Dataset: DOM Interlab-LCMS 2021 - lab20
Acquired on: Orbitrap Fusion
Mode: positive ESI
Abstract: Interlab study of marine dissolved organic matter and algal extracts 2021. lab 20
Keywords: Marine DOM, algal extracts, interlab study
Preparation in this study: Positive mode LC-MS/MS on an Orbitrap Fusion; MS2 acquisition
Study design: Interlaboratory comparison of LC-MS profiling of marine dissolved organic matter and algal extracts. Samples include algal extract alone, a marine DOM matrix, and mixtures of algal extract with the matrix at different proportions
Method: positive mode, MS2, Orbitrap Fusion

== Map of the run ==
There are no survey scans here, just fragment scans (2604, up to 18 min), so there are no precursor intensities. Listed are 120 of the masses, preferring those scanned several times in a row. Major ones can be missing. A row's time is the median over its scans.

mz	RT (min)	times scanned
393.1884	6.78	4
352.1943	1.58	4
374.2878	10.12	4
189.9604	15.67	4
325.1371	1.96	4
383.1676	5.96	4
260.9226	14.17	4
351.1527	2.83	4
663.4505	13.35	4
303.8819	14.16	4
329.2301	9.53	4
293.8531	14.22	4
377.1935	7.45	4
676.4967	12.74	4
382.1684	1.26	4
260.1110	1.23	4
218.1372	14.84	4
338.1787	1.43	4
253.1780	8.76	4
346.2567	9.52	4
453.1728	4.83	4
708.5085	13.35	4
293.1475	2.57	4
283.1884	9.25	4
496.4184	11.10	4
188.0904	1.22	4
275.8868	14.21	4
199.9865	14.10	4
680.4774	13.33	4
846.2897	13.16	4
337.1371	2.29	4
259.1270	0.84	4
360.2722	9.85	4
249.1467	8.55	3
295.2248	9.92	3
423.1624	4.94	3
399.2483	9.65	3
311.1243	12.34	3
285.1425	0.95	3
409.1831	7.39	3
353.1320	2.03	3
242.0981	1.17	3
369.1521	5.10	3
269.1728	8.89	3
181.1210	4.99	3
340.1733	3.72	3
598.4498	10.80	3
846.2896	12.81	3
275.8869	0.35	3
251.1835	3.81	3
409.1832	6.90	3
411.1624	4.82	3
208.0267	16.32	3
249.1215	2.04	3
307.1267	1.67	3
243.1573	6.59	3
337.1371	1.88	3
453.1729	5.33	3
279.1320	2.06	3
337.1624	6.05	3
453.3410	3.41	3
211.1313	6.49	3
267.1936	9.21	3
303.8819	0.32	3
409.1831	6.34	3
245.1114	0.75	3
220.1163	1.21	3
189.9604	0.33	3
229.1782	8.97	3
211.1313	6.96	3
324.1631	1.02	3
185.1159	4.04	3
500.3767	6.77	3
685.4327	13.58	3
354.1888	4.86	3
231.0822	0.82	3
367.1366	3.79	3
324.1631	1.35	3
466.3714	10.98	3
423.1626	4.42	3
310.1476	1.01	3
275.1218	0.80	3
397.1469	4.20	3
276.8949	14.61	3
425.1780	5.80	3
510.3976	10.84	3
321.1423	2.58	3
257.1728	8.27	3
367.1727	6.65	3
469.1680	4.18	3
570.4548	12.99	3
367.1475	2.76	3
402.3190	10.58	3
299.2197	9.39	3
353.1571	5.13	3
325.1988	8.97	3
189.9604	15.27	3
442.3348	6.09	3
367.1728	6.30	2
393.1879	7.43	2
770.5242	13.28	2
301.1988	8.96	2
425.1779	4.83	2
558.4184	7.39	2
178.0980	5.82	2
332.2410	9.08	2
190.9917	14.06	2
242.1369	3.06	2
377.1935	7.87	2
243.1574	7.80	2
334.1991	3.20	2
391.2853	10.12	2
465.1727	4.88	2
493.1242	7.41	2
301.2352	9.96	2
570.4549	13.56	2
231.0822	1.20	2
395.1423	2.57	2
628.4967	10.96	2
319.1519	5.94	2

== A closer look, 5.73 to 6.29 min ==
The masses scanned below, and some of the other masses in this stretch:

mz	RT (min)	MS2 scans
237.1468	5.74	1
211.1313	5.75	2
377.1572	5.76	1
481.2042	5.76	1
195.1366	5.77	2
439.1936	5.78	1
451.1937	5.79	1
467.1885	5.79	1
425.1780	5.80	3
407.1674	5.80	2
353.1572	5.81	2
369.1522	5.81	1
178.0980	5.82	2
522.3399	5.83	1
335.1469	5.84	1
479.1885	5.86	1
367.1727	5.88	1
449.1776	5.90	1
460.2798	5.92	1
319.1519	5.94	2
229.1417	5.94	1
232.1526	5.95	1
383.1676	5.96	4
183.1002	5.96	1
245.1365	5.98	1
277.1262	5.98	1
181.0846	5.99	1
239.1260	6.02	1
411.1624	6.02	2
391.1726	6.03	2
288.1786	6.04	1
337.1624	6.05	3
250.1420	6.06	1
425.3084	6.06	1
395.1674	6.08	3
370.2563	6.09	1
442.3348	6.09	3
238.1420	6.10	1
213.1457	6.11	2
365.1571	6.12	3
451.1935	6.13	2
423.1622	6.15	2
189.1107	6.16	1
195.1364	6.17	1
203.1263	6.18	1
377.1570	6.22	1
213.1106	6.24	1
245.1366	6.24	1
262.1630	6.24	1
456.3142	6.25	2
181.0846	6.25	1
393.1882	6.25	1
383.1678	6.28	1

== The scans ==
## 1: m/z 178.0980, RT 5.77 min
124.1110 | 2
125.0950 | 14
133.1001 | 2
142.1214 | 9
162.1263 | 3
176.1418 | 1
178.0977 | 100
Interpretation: Mass differences fit HCl to 142.1214. By mass alone: 142.1214 C8H16NO+, 133.1001 C10H13+, 125.0950 C8H13O+.

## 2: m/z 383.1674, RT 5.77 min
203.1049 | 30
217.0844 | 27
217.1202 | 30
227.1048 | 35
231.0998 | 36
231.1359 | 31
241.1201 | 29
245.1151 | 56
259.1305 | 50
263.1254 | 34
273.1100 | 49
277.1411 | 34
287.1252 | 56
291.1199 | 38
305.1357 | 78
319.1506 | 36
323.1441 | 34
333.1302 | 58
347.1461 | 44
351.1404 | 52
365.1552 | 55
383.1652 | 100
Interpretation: Likely formula C19H26O8 ([M+H]+, ion C19H27O8+).
Peaks:
m/z 383.1652 C19H27O8+ (precursor)
m/z 365.1552 C19H25O7+ (H2O lost)
m/z 351.1404 C18H23O7+ (CH4O lost)
m/z 347.1461 C19H23O6+ (2 H2O lost)
m/z 333.1302 C18H21O6+
m/z 319.1506 C18H23O5+ (CH2O2 + H2O lost)
m/z 305.1357 C17H21O5+ (C2H6O3 lost)
m/z 291.1199 C16H19O5+ (C3H8O3 lost)
m/z 287.1252 C17H19O4+
m/z 277.1411 C16H21O4+
m/z 273.1100 C16H17O4+
m/z 263.1254 C15H19O4+
m/z 259.1305 C16H19O3+
m/z 245.1151 C15H17O3+
m/z 241.1201 C16H17O2+
m/z 231.1359 C15H19O2+
m/z 231.0998 C14H15O3+
m/z 217.1202 C14H17O2+
m/z 217.0844 C13H13O3+
m/z 203.1049 C13H15O2+

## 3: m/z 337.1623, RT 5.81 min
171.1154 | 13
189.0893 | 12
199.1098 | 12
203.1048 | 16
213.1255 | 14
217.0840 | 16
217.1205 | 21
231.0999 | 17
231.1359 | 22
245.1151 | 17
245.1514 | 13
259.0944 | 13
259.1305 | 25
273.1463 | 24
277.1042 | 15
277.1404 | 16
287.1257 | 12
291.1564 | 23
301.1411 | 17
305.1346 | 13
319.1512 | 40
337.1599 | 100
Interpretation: Composition C18H25O6+; not identified further.
Peaks:
m/z 337.1599 C18H25O6+ (precursor)
m/z 319.1512 C18H23O5+ (H2O lost)
m/z 301.1411 C18H21O4+ (2 H2O lost)
m/z 291.1564 C17H23O4+ (CH2O2 lost)
m/z 287.1257 C17H19O4+
m/z 277.1404 C16H21O4+ (C2H4O2 lost)
m/z 277.1042 C15H17O5+ (C3H8O lost)
m/z 273.1463 C17H21O3+ (CH2O2 + H2O lost)
m/z 259.1305 C16H19O3+ (C2H6O3 lost)
m/z 259.0944 C15H15O4+
m/z 245.1514 C16H21O2+ (C2H4O4 lost)
m/z 245.1151 C15H17O3+ (C3H8O3 lost)
m/z 231.1359 C15H19O2+
m/z 231.0999 C14H15O3+
m/z 217.1205 C14H17O2+
m/z 217.0840 C13H13O3+
m/z 213.1255 C15H17O+
m/z 203.1048 C13H15O2+
m/z 199.1098 C14H15O+
m/z 189.0893 C12H13O2+
m/z 171.1154 C13H15+

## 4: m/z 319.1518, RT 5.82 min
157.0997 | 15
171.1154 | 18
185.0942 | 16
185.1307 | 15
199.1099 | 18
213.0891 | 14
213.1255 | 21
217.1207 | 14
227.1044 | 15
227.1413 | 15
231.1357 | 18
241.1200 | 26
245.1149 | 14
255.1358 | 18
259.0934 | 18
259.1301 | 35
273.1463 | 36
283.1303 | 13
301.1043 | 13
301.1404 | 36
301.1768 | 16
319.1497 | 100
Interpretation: Composition C18H23O5+; not identified further.
Peaks:
m/z 319.1497 C18H23O5+ (precursor)
m/z 301.1404 C18H21O4+ (H2O lost)
m/z 283.1303 C18H19O3+ (2 H2O lost)
m/z 273.1463 C17H21O3+ (CH2O2 lost)
m/z 259.1301 C16H19O3+ (C2H4O2 lost)
m/z 259.0934 C15H15O4+ (C3H8O lost)
m/z 255.1358 C17H19O2+ (CH2O2 + H2O lost)
m/z 245.1149 C15H17O3+ (C3H6O2 lost)
m/z 241.1200 C16H17O2+ (C2H6O3 lost)
m/z 231.1357 C15H19O2+ (C3H4O3 lost)
m/z 227.1413 C16H19O+ (C2H4O4 lost)
m/z 227.1044 C15H15O2+ (C3H8O3 lost)
m/z 217.1207 C14H17O2+
m/z 213.1255 C15H17O+
m/z 213.0891 C14H13O2+
m/z 199.1099 C14H15O+
m/z 185.1307 C14H17+
m/z 185.0942 C13H13O+
m/z 171.1154 C13H15+
m/z 157.0997 C12H13+

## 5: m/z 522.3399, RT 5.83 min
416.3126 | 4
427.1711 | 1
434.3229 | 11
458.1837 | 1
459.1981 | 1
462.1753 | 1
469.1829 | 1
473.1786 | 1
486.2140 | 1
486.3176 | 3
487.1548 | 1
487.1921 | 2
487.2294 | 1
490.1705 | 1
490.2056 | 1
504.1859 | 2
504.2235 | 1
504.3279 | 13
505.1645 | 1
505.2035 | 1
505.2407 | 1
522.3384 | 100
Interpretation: Mass differences fit H2O to 504.3279, 2 H2O to 486.3176. Ranked ion formulas (unconfirmed): C29H48NO7+, score 0.75. Top candidate: [M+H]+ of C29H47NO7. Under C29H48NO7+: assigned product ions: 504.3279 C29H46NO6+, 486.3176 C29H44NO5+, 434.3229 C26H44NO4+, 416.3126 C26H42NO3+.

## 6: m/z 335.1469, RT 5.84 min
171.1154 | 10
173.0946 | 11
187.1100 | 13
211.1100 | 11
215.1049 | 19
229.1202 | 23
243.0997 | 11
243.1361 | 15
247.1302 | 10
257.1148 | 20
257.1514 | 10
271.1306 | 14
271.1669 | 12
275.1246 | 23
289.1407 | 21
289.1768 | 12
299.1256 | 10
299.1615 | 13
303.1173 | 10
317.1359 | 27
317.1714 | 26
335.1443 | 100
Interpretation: Composition C18H23O6+; not identified further.
Peaks:
m/z 335.1443 C18H23O6+ (precursor)
m/z 317.1359 C18H21O5+ (H2O lost)
m/z 299.1256 C18H19O4+ (2 H2O lost)
m/z 289.1407 C17H21O4+ (CH2O2 lost)
m/z 275.1246 C16H19O4+ (C2H4O2 lost)
m/z 271.1306 C17H19O3+ (CH2O2 + H2O lost)
m/z 257.1514 C17H21O2+ (CH2O4 lost)
m/z 257.1148 C16H17O3+ (C2H6O3 lost)
m/z 247.1302 C15H19O3+ (C3H4O3 lost)
m/z 243.1361 C16H19O2+ (C2H4O4 lost)
m/z 243.0997 C15H15O3+ (C3H8O3 lost)
m/z 229.1202 C15H17O2+
m/z 215.1049 C14H15O2+
m/z 211.1100 C15H15O+
m/z 187.1100 C13H15O+
m/z 173.0946 C12H13O+
m/z 171.1154 C13H15+

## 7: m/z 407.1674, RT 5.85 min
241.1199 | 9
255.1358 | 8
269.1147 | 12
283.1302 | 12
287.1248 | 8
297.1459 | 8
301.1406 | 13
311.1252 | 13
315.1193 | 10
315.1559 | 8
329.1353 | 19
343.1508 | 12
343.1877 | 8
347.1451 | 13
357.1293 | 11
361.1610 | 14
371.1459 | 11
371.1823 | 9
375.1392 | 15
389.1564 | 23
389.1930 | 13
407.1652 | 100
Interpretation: Likely formula C21H26O8 ([M+H]+, ion C21H27O8+).
Peaks:
m/z 407.1652 C21H27O8+ (precursor)
m/z 389.1564 C21H25O7+ (H2O lost)
m/z 371.1459 C21H23O6+ (2 H2O lost)
m/z 361.1610 C20H25O6+ (CH2O2 lost)
m/z 357.1293 C20H21O6+
m/z 347.1451 C19H23O6+ (C2H4O2 lost)
m/z 343.1508 C20H23O5+ (CH2O2 + H2O lost)
m/z 329.1353 C19H21O5+ (C2H6O3 lost)
m/z 315.1559 C19H23O4+ (C2H4O4 lost)
m/z 315.1193 C18H19O5+ (C3H8O3 lost)
m/z 311.1252 C19H19O4+
m/z 301.1406 C18H21O4+
m/z 297.1459 C19H21O3+
m/z 287.1248 C17H19O4+
m/z 283.1302 C18H19O3+
m/z 269.1147 C17H17O3+
m/z 255.1358 C17H19O2+
m/z 241.1199 C16H17O2+

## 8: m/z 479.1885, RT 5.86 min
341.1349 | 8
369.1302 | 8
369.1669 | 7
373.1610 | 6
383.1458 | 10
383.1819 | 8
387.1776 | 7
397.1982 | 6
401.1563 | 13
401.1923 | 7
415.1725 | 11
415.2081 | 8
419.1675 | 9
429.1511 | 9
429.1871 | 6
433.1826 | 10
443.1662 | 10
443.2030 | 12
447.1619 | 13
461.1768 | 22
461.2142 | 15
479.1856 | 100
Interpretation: Likely formula C24H30O10 ([M+H]+, ion C24H31O10+).
Peaks:
m/z 479.1856 C24H31O10+ (precursor)
m/z 461.1768 C24H29O9+ (H2O lost)
m/z 447.1619 C23H27O9+ (CH4O lost)
m/z 443.1662 C24H27O8+ (2 H2O lost)
m/z 433.1826 C23H29O8+ (CH2O2 lost)
m/z 429.1511 C23H25O8+
m/z 419.1675 C22H27O8+ (C2H4O2 lost)
m/z 415.1725 C23H27O7+ (CH2O2 + H2O lost)
m/z 401.1923 C23H29O6+ (CH2O4 lost)
m/z 401.1563 C22H25O7+ (C2H6O3 lost)
m/z 387.1776 C22H27O6+ (C2H4O4 lost)
m/z 383.1819 C23H27O5+ (CH4O5 lost)
m/z 383.1458 C22H23O6+
m/z 373.1610 C21H25O6+
m/z 369.1669 C22H25O5+
m/z 369.1302 C21H21O6+
m/z 341.1349 C20H21O5+

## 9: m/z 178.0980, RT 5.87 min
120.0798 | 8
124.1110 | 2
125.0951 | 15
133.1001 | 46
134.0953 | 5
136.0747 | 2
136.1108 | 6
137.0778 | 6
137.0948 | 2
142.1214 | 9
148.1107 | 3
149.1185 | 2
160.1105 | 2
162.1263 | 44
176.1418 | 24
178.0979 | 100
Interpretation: Mass differences fit HCl to 142.1214. By mass alone: 142.1214 C8H16NO+, 136.0747 C8H10NO+, 134.0953 C9H12N+, 133.1001 C10H13+, 125.0951 C8H13O+, 120.0798 C8H10N+. Possible markers: 120.0798 (phenylalanine immonium).

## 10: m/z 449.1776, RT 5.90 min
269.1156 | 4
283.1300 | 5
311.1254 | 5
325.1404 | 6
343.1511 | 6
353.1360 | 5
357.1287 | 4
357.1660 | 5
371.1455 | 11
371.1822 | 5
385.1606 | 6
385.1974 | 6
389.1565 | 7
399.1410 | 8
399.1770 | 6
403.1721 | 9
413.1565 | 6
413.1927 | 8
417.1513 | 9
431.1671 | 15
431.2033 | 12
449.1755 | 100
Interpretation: Likely formula C23H28O9 ([M+H]+, ion C23H29O9+).
Peaks:
m/z 449.1755 C23H29O9+ (precursor)
m/z 431.1671 C23H27O8+ (H2O lost)
m/z 417.1513 C22H25O8+ (CH4O lost)
m/z 413.1565 C23H25O7+ (2 H2O lost)
m/z 403.1721 C22H27O7+ (CH2O2 lost)
m/z 399.1410 C22H23O7+
m/z 389.1565 C21H25O7+ (C2H4O2 lost)
m/z 385.1606 C22H25O6+ (CH2O2 + H2O lost)
m/z 371.1822 C22H27O5+ (CH2O4 lost)
m/z 371.1455 C21H23O6+ (C2H6O3 lost)
m/z 357.1660 C21H25O5+ (C2H4O4 lost)
m/z 353.1360 C21H21O5+
m/z 343.1511 C20H23O5+
m/z 325.1404 C20H21O4+
m/z 311.1254 C19H19O4+
m/z 283.1300 C18H19O3+
m/z 269.1156 C17H17O3+

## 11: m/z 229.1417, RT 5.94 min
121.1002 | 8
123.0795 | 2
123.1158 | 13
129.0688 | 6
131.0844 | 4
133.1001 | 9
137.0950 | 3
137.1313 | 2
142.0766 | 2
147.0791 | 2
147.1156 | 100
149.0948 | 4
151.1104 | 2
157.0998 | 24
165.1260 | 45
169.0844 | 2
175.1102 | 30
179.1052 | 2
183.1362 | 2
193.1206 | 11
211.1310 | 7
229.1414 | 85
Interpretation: Tentatively the lipid FA 12:2;O2 (C12H20O4, [M+H]+).
Peaks:
m/z 229.1414 C12H21O4+ (precursor)
m/z 211.1310 C12H19O3+ (H2O lost)
m/z 193.1206 C12H17O2+ (2 H2O lost)
m/z 175.1102 C12H15O+ (3 H2O lost)
m/z 165.1260 C11H17O+ (CH2O2 + H2O lost)
m/z 157.0998 C12H13+
m/z 149.0948 C10H13O+
m/z 147.1156 C11H15+
m/z 133.1001 C10H13+
m/z 129.0688 C10H9+
m/z 123.1158 C9H15+
m/z 121.1002 C9H13+

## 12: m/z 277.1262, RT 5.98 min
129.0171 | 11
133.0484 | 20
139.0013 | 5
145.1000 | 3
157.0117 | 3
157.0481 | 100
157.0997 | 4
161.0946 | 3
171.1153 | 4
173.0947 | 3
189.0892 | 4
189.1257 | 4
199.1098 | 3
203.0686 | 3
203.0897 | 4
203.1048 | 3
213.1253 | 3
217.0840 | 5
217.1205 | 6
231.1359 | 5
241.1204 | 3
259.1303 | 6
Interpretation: [M+H]+ of C12H20O7; best candidate, uncertain: Triethyl citrate, CCOC(=O)CC(O)(CC(=O)OCC)C(=O)OCC.
Peaks:
m/z 157.0481 C7H9O4+
m/z 133.0484 C5H9O4+
m/z 129.0171 C5H5O4+
Candidates for C12H20O7 [M+H]+, with the chance of each:
Triethyl citrate, CCOC(=O)CC(O)(CC(=O)OCC)C(=O)OCC 61%
none of these 39%

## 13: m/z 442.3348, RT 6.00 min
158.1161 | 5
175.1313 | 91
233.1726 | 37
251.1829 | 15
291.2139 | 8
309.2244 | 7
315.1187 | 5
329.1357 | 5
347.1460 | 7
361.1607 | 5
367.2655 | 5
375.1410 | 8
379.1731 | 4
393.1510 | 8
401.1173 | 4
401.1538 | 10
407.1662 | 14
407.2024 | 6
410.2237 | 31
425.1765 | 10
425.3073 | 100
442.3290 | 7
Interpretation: Likely formula C21H44O8 ([M+NH4]+, ion C21H48NO8+). Class: Organooxygen compounds.
Peaks:
m/z 442.3290 C21H48NO8+ (precursor)
m/z 425.3073 C21H45O8+ (NH3 lost)
m/z 367.2655 C18H39O7+ (C3H9NO lost)
m/z 309.2244 C15H33O6+
m/z 251.1829 C12H27O5+
m/z 233.1726 C12H25O4+
m/z 175.1313 C9H19O3+
m/z 158.1161 C8H16NO2+

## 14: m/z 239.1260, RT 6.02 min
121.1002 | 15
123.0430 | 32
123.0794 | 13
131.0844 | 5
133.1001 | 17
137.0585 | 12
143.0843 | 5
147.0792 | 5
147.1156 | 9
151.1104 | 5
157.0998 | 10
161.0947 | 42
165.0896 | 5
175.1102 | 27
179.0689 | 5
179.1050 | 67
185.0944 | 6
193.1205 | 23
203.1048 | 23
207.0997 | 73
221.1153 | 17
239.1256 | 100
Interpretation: Composition C13H19O4+; not identified further.
Peaks:
m/z 239.1256 C13H19O4+ (precursor)
m/z 221.1153 C13H17O3+ (H2O lost)
m/z 207.0997 C12H15O3+ (CH4O lost)
m/z 203.1048 C13H15O2+ (2 H2O lost)
m/z 193.1205 C12H17O2+ (CH2O2 lost)
m/z 185.0944 C13H13O+ (3 H2O lost)
m/z 179.1050 C11H15O2+ (C2H4O2 lost)
m/z 179.0689 C10H11O3+ (C3H8O lost)
m/z 175.1102 C12H15O+ (CH2O2 + H2O lost)
m/z 165.0896 C10H13O2+ (C3H6O2 lost)
m/z 161.0947 C11H13O+ (C2H6O3 lost)
m/z 157.0998 C12H13+
m/z 151.1104 C10H15O+ (C3H4O3 lost)
m/z 147.1156 C11H15+ (C2H4O4 lost)
m/z 147.0792 C10H11O+ (C3H8O3 lost)
m/z 143.0843 C11H11+
m/z 137.0585 C8H9O2+
m/z 133.1001 C10H13+
m/z 131.0844 C10H11+
m/z 123.0794 C8H11O+
m/z 123.0430 C7H7O2+
m/z 121.1002 C9H13+

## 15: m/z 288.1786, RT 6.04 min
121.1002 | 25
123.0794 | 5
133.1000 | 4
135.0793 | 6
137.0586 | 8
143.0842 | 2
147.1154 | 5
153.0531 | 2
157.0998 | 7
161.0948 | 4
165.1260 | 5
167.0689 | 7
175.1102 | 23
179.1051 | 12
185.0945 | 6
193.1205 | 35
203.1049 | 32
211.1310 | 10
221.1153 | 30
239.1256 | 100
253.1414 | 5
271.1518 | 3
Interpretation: Composition C14H26NO5+; not identified further.
Peaks:
m/z 253.1414 C14H21O4+ (H2O + NH3 lost)
m/z 239.1256 C13H19O4+
m/z 221.1153 C13H17O3+
m/z 211.1310 C12H19O3+ (C2H7NO2 lost)
m/z 203.1049 C13H15O2+
m/z 193.1205 C12H17O2+
m/z 185.0945 C13H13O+
m/z 179.1051 C11H15O2+
m/z 175.1102 C12H15O+
m/z 165.1260 C11H17O+
m/z 157.0998 C12H13+
m/z 147.1154 C11H15+
m/z 137.0586 C8H9O2+
m/z 135.0793 C9H11O+
m/z 123.0794 C8H11O+
m/z 121.1002 C9H13+

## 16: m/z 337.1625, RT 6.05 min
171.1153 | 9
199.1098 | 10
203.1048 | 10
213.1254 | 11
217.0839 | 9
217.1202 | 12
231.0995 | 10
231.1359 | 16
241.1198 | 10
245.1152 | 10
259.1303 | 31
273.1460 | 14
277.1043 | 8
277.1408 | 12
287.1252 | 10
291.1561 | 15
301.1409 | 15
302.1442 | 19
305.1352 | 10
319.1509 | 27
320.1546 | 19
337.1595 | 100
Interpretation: Mass differences fit H2O to 319.1509, 2 H2O to 301.1409, CH2O2 to 291.1561, CH2O2 + H2O to 273.1460. By mass alone: 171.1153 C13H15+.

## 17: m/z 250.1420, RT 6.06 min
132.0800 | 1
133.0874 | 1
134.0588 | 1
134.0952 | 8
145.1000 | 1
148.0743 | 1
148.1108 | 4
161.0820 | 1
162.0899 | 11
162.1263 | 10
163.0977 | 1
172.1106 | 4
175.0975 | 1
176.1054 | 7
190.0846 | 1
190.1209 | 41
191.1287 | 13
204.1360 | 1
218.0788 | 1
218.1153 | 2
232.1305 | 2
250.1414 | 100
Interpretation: Composition C14H20NO3+; not identified further.
Peaks:
m/z 250.1414 C14H20NO3+ (precursor)
m/z 232.1305 C14H18NO2+ (H2O lost)
m/z 218.1153 C13H16NO2+ (CH4O lost)
m/z 191.1287 C12H17NO+•
m/z 190.1209 C12H16NO+ (C2H4O2 lost)
m/z 176.1054 C11H14NO+ (C3H6O2 lost)
m/z 172.1106 C12H14N+ (C2H6O3 lost)
m/z 162.1263 C11H16N+ (C3H4O3 lost)
m/z 162.0899 C10H12NO+ (C4H8O2 lost)
m/z 148.1108 C10H14N+
m/z 134.0952 C9H12N+

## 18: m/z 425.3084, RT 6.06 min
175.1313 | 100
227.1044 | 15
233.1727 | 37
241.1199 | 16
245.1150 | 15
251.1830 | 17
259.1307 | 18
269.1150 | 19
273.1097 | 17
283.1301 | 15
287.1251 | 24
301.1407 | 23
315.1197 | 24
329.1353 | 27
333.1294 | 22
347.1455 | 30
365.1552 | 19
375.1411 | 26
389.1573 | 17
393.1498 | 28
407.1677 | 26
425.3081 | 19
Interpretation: Comes out with scan 13, and the two masses fit one molecule, C21H44O8, as [M+NH4]+ there and [M+H]+ here. [M+H]+ of C21H44O8; best candidate, uncertain: PPG (7), CC(O)COC(C)COC(C)COC(C)COC(C)COC(C)COC(C)CO. Some main peaks are unassigned, so the spectrum may be mixed.

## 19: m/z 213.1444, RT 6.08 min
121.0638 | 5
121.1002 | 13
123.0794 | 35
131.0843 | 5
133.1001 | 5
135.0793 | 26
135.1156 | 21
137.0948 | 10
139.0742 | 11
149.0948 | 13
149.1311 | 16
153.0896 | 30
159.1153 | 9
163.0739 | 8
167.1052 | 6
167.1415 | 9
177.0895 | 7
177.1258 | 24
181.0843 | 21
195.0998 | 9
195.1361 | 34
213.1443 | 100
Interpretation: By mass alone: 167.1052 C10H15O2+, 153.0896 C9H13O2+, 139.0742 C8H11O2+, 137.0948 C9H13O+.

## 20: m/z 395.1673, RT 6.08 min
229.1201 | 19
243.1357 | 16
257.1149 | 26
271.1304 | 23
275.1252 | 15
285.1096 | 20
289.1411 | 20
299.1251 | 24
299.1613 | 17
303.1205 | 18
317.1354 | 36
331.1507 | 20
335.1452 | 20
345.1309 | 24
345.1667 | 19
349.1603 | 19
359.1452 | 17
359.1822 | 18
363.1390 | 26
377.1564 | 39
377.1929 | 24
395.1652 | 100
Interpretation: Likely formula C20H26O8 ([M+H]+, ion C20H27O8+).
Peaks:
m/z 395.1652 C20H27O8+ (precursor)
m/z 377.1564 C20H25O7+ (H2O lost)
m/z 359.1452 C20H23O6+ (2 H2O lost)
m/z 345.1309 C19H21O6+
m/z 335.1452 C18H23O6+ (C2H4O2 lost)
m/z 331.1507 C19H23O5+ (CH2O2 + H2O lost)
m/z 317.1354 C18H21O5+ (C2H6O3 lost)
m/z 303.1205 C17H19O5+ (C3H8O3 lost)
m/z 299.1613 C19H23O3+ (CH4O5 lost)
m/z 299.1251 C18H19O4+
m/z 289.1411 C17H21O4+
m/z 285.1096 C17H17O4+
m/z 275.1252 C16H19O4+
m/z 271.1304 C17H19O3+
m/z 257.1149 C16H17O3+
m/z 243.1357 C16H19O2+
m/z 229.1201 C15H17O2+

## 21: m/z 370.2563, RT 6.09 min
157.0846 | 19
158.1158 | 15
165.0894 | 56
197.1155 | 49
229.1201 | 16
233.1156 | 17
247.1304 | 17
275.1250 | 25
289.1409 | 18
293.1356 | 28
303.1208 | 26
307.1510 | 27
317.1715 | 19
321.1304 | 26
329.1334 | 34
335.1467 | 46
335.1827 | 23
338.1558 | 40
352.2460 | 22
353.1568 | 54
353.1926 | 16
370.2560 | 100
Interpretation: Mass differences fit H2O to 352.2460. By mass alone: 158.1158 C8H16NO2+, 157.0846 C8H13O3+.

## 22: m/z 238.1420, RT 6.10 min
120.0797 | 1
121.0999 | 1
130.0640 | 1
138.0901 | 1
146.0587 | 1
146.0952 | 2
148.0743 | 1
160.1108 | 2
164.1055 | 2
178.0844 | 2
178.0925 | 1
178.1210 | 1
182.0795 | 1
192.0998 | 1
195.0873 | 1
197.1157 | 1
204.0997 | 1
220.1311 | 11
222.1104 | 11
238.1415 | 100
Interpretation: Likely formula C13H19NO3 ([M+H]+, ion C13H20NO3+).
Peaks:
m/z 238.1415 C13H20NO3+ (precursor)
m/z 222.1104 C12H16NO3+ (CH4 lost)
m/z 220.1311 C13H18NO2+ (H2O lost)
m/z 204.0997 C12H14NO2+
m/z 197.1157 C11H17O3+ (C2H3N lost)
m/z 192.0998 C11H14NO2+ (C2H6O lost)
m/z 182.0795 C9H12NO3+ (C4H8 lost)
m/z 178.1210 C11H16NO+ (C2H4O2 lost)
m/z 178.0844 C10H12NO2+ (C3H8O lost)
m/z 164.1055 C10H14NO+ (C3H6O2 lost)
m/z 160.1108 C11H14N+ (C2H6O3 lost)
m/z 148.0743 C9H10NO+ (C4H10O2 lost)
m/z 146.0952 C10H12N+ (C3H8O3 lost)
m/z 138.0901 C8H12NO+
m/z 130.0640 C9H8N+
m/z 121.0999 C9H13+
m/z 120.0797 C8H10N+

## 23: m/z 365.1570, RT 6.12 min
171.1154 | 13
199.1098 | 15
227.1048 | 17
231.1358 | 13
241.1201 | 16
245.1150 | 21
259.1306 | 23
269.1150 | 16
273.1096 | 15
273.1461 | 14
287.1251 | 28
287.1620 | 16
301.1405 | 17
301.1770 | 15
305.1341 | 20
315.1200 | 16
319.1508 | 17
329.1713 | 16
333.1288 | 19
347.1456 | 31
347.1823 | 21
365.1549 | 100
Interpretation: Composition C19H25O7+; not identified further.
Peaks:
m/z 365.1549 C19H25O7+ (precursor)
m/z 347.1456 C19H23O6+ (H2O lost)
m/z 319.1508 C18H23O5+ (CH2O2 lost)
m/z 315.1200 C18H19O5+
m/z 301.1405 C18H21O4+ (CH2O2 + H2O lost)
m/z 287.1620 C18H23O3+ (CH2O4 lost)
m/z 287.1251 C17H19O4+ (C2H6O3 lost)
m/z 273.1461 C17H21O3+ (C2H4O4 lost)
m/z 273.1096 C16H17O4+ (C3H8O3 lost)
m/z 269.1150 C17H17O3+
m/z 259.1306 C16H19O3+
m/z 245.1150 C15H17O3+
m/z 241.1201 C16H17O2+
m/z 231.1358 C15H19O2+
m/z 227.1048 C15H15O2+
m/z 199.1098 C14H15O+
m/z 171.1154 C13H15+

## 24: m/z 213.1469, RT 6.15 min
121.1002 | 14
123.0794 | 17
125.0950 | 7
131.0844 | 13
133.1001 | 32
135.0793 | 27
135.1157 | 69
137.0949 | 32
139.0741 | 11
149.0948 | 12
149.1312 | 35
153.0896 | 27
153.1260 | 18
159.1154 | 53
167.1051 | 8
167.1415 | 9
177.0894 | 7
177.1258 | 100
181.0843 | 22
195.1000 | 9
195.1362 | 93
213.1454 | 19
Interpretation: Composition C12H21O3+; not identified further.
Peaks:
m/z 213.1454 C12H21O3+ (precursor)
m/z 195.1362 C12H19O2+ (H2O lost)
m/z 177.1258 C12H17O+ (2 H2O lost)
m/z 167.1415 C11H19O+ (CH2O2 lost)
m/z 167.1051 C10H15O2+ (C2H6O lost)
m/z 159.1154 C12H15+ (3 H2O lost)
m/z 153.1260 C10H17O+ (C2H4O2 lost)
m/z 153.0896 C9H13O2+ (C3H8O lost)
m/z 149.1312 C11H17+ (CH2O2 + H2O lost)
m/z 149.0948 C10H13O+
m/z 139.0741 C8H11O2+ (C4H10O lost)
m/z 137.0949 C9H13O+ (C3H8O2 lost)
m/z 135.1157 C10H15+ (C2H6O3 lost)
m/z 135.0793 C9H11O+
m/z 133.1001 C10H13+
m/z 131.0844 C10H11+
m/z 125.0950 C8H13O+ (C4H8O2 lost)
m/z 123.0794 C8H11O+ (C4H10O2 lost)
m/z 121.1002 C9H13+ (C3H8O3 lost)

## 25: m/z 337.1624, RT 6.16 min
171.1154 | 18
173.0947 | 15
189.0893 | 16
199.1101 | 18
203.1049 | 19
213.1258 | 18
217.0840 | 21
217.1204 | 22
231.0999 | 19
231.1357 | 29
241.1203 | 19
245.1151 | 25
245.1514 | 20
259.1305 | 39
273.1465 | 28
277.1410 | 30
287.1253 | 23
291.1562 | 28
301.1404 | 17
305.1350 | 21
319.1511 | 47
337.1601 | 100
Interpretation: Composition C18H25O6+; not identified further.
Peaks:
m/z 337.1601 C18H25O6+ (precursor)
m/z 319.1511 C18H23O5+ (H2O lost)
m/z 305.1350 C17H21O5+ (CH4O lost)
m/z 301.1404 C18H21O4+ (2 H2O lost)
m/z 291.1562 C17H23O4+ (CH2O2 lost)
m/z 287.1253 C17H19O4+
m/z 277.1410 C16H21O4+ (C2H4O2 lost)
m/z 273.1465 C17H21O3+ (CH2O2 + H2O lost)
m/z 259.1305 C16H19O3+ (C2H6O3 lost)
m/z 245.1514 C16H21O2+ (C2H4O4 lost)
m/z 245.1151 C15H17O3+ (C3H8O3 lost)
m/z 241.1203 C16H17O2+
m/z 231.1357 C15H19O2+
m/z 231.0999 C14H15O3+
m/z 217.1204 C14H17O2+
m/z 217.0840 C13H13O3+
m/z 213.1258 C15H17O+
m/z 203.1049 C13H15O2+
m/z 199.1101 C14H15O+
m/z 189.0893 C12H13O2+
m/z 173.0947 C12H13O+
m/z 171.1154 C13H15+

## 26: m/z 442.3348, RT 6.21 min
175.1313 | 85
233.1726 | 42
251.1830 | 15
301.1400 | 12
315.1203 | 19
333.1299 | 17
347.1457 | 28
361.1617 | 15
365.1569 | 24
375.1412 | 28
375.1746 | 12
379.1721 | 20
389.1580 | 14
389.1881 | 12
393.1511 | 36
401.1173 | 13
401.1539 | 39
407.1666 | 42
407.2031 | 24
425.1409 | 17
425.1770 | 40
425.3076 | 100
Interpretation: Appears at about the same time as scan 18, and together they fit one molecule, C21H44O8, as [M+H]+ there and [M+NH4]+ here. From this scan alone: Mass differences fit NH3 to 425.3076.

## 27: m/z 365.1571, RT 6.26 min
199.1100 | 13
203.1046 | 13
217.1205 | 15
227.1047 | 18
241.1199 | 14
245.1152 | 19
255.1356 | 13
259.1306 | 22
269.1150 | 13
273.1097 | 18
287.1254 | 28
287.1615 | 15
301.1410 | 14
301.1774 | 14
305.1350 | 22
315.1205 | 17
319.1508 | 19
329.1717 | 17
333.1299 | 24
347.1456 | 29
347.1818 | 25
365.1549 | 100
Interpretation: Likely formula C19H24O7 ([M+H]+, ion C19H25O7+).
Peaks:
m/z 365.1549 C19H25O7+ (precursor)
m/z 347.1456 C19H23O6+ (H2O lost)
m/z 333.1299 C18H21O6+ (CH4O lost)
m/z 319.1508 C18H23O5+ (CH2O2 lost)
m/z 315.1205 C18H19O5+
m/z 305.1350 C17H21O5+ (C2H4O2 lost)
m/z 301.1410 C18H21O4+ (CH2O2 + H2O lost)
m/z 287.1615 C18H23O3+ (CH2O4 lost)
m/z 287.1254 C17H19O4+ (C2H6O3 lost)
m/z 273.1097 C16H17O4+ (C3H8O3 lost)
m/z 269.1150 C17H17O3+
m/z 259.1306 C16H19O3+
m/z 255.1356 C17H19O2+
m/z 245.1152 C15H17O3+
m/z 241.1199 C16H17O2+
m/z 227.1047 C15H15O2+
m/z 217.1205 C14H17O2+
m/z 203.1046 C13H15O2+
m/z 199.1100 C14H15O+

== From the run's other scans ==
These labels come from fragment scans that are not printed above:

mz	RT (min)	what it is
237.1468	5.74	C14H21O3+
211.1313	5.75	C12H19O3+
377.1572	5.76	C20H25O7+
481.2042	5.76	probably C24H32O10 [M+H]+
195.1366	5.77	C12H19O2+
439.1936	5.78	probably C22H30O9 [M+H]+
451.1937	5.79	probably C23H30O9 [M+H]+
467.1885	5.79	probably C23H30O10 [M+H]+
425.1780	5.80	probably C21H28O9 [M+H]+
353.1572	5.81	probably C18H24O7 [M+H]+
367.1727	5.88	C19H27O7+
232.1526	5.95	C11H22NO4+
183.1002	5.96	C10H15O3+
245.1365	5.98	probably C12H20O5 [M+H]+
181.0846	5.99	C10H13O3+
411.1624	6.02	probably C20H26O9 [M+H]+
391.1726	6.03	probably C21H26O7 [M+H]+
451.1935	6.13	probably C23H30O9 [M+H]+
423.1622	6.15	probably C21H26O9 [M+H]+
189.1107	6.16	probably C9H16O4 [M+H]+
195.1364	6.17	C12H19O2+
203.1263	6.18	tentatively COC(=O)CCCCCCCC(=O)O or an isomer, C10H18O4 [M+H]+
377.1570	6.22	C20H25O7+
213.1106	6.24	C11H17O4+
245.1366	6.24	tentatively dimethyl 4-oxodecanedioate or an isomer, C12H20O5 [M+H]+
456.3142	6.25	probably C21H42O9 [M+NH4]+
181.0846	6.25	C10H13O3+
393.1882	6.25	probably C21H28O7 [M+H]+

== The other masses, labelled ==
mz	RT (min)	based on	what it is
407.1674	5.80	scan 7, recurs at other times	probably C21H26O8 [M+H]+ (perhaps background, or a peak's tail)
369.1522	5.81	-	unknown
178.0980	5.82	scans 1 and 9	unknown
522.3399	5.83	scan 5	unknown
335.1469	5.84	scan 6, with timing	probably [M+H-H2O]+ of the molecule that gives 353.1572 (C18H24O7)
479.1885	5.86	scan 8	probably C24H30O10 [M+H]+
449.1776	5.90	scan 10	probably C23H28O9 [M+H]+
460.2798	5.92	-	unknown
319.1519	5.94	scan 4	C18H23O5+
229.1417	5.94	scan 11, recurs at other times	tentatively FA 12:2;O2, C12H20O4 [M+H]+ (perhaps background, or a peak's tail)
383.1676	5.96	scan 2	probably C19H26O8 [M+H]+
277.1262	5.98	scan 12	tentatively Triethyl citrate, C12H20O7 [M+H]+, usually a lab contaminant
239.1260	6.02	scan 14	C13H19O4+
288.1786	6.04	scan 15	C14H26NO5+
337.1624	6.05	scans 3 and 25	C18H25O6+
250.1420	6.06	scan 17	C14H20NO3+
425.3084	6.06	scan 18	tentatively PPG (7), C21H44O8 [M+H]+ (the spectrum may be mixed), usually a lab contaminant
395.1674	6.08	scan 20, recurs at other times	probably C20H26O8 [M+H]+ (perhaps background, or a peak's tail)
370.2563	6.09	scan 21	unknown
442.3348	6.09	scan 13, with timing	probably [M+NH4]+ of the molecule that gives 425.3084 (tentatively PPG (7)), usually a lab contaminant
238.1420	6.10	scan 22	probably C13H19NO3 [M+H]+
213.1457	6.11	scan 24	C12H21O3+
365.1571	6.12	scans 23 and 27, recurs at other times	probably C19H24O7 [M+H]+ (perhaps background, or a peak's tail)
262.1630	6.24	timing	probably [M+NH4]+ of the molecule that gives 245.1366 (tentatively dimethyl 4-oxodecanedioate or an isomer)
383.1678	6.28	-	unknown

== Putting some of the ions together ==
- At 5.81 min, 2 masses probably come from one molecule, C18H24O7: 353.1572 [M+H]+ and 335.1469 [M+H-H2O]+.
- At 6.06 min, 2 masses probably come from one molecule, tentatively PPG (7) (C21H44O8), usually a lab contaminant: 425.3084 [M+H]+ and 442.3348 [M+NH4]+.
- At 6.24 min, 2 masses probably come from one molecule, tentatively dimethyl 4-oxodecanedioate or an isomer (C12H20O5): 245.1366 [M+H]+ and 262.1630 [M+NH4]+.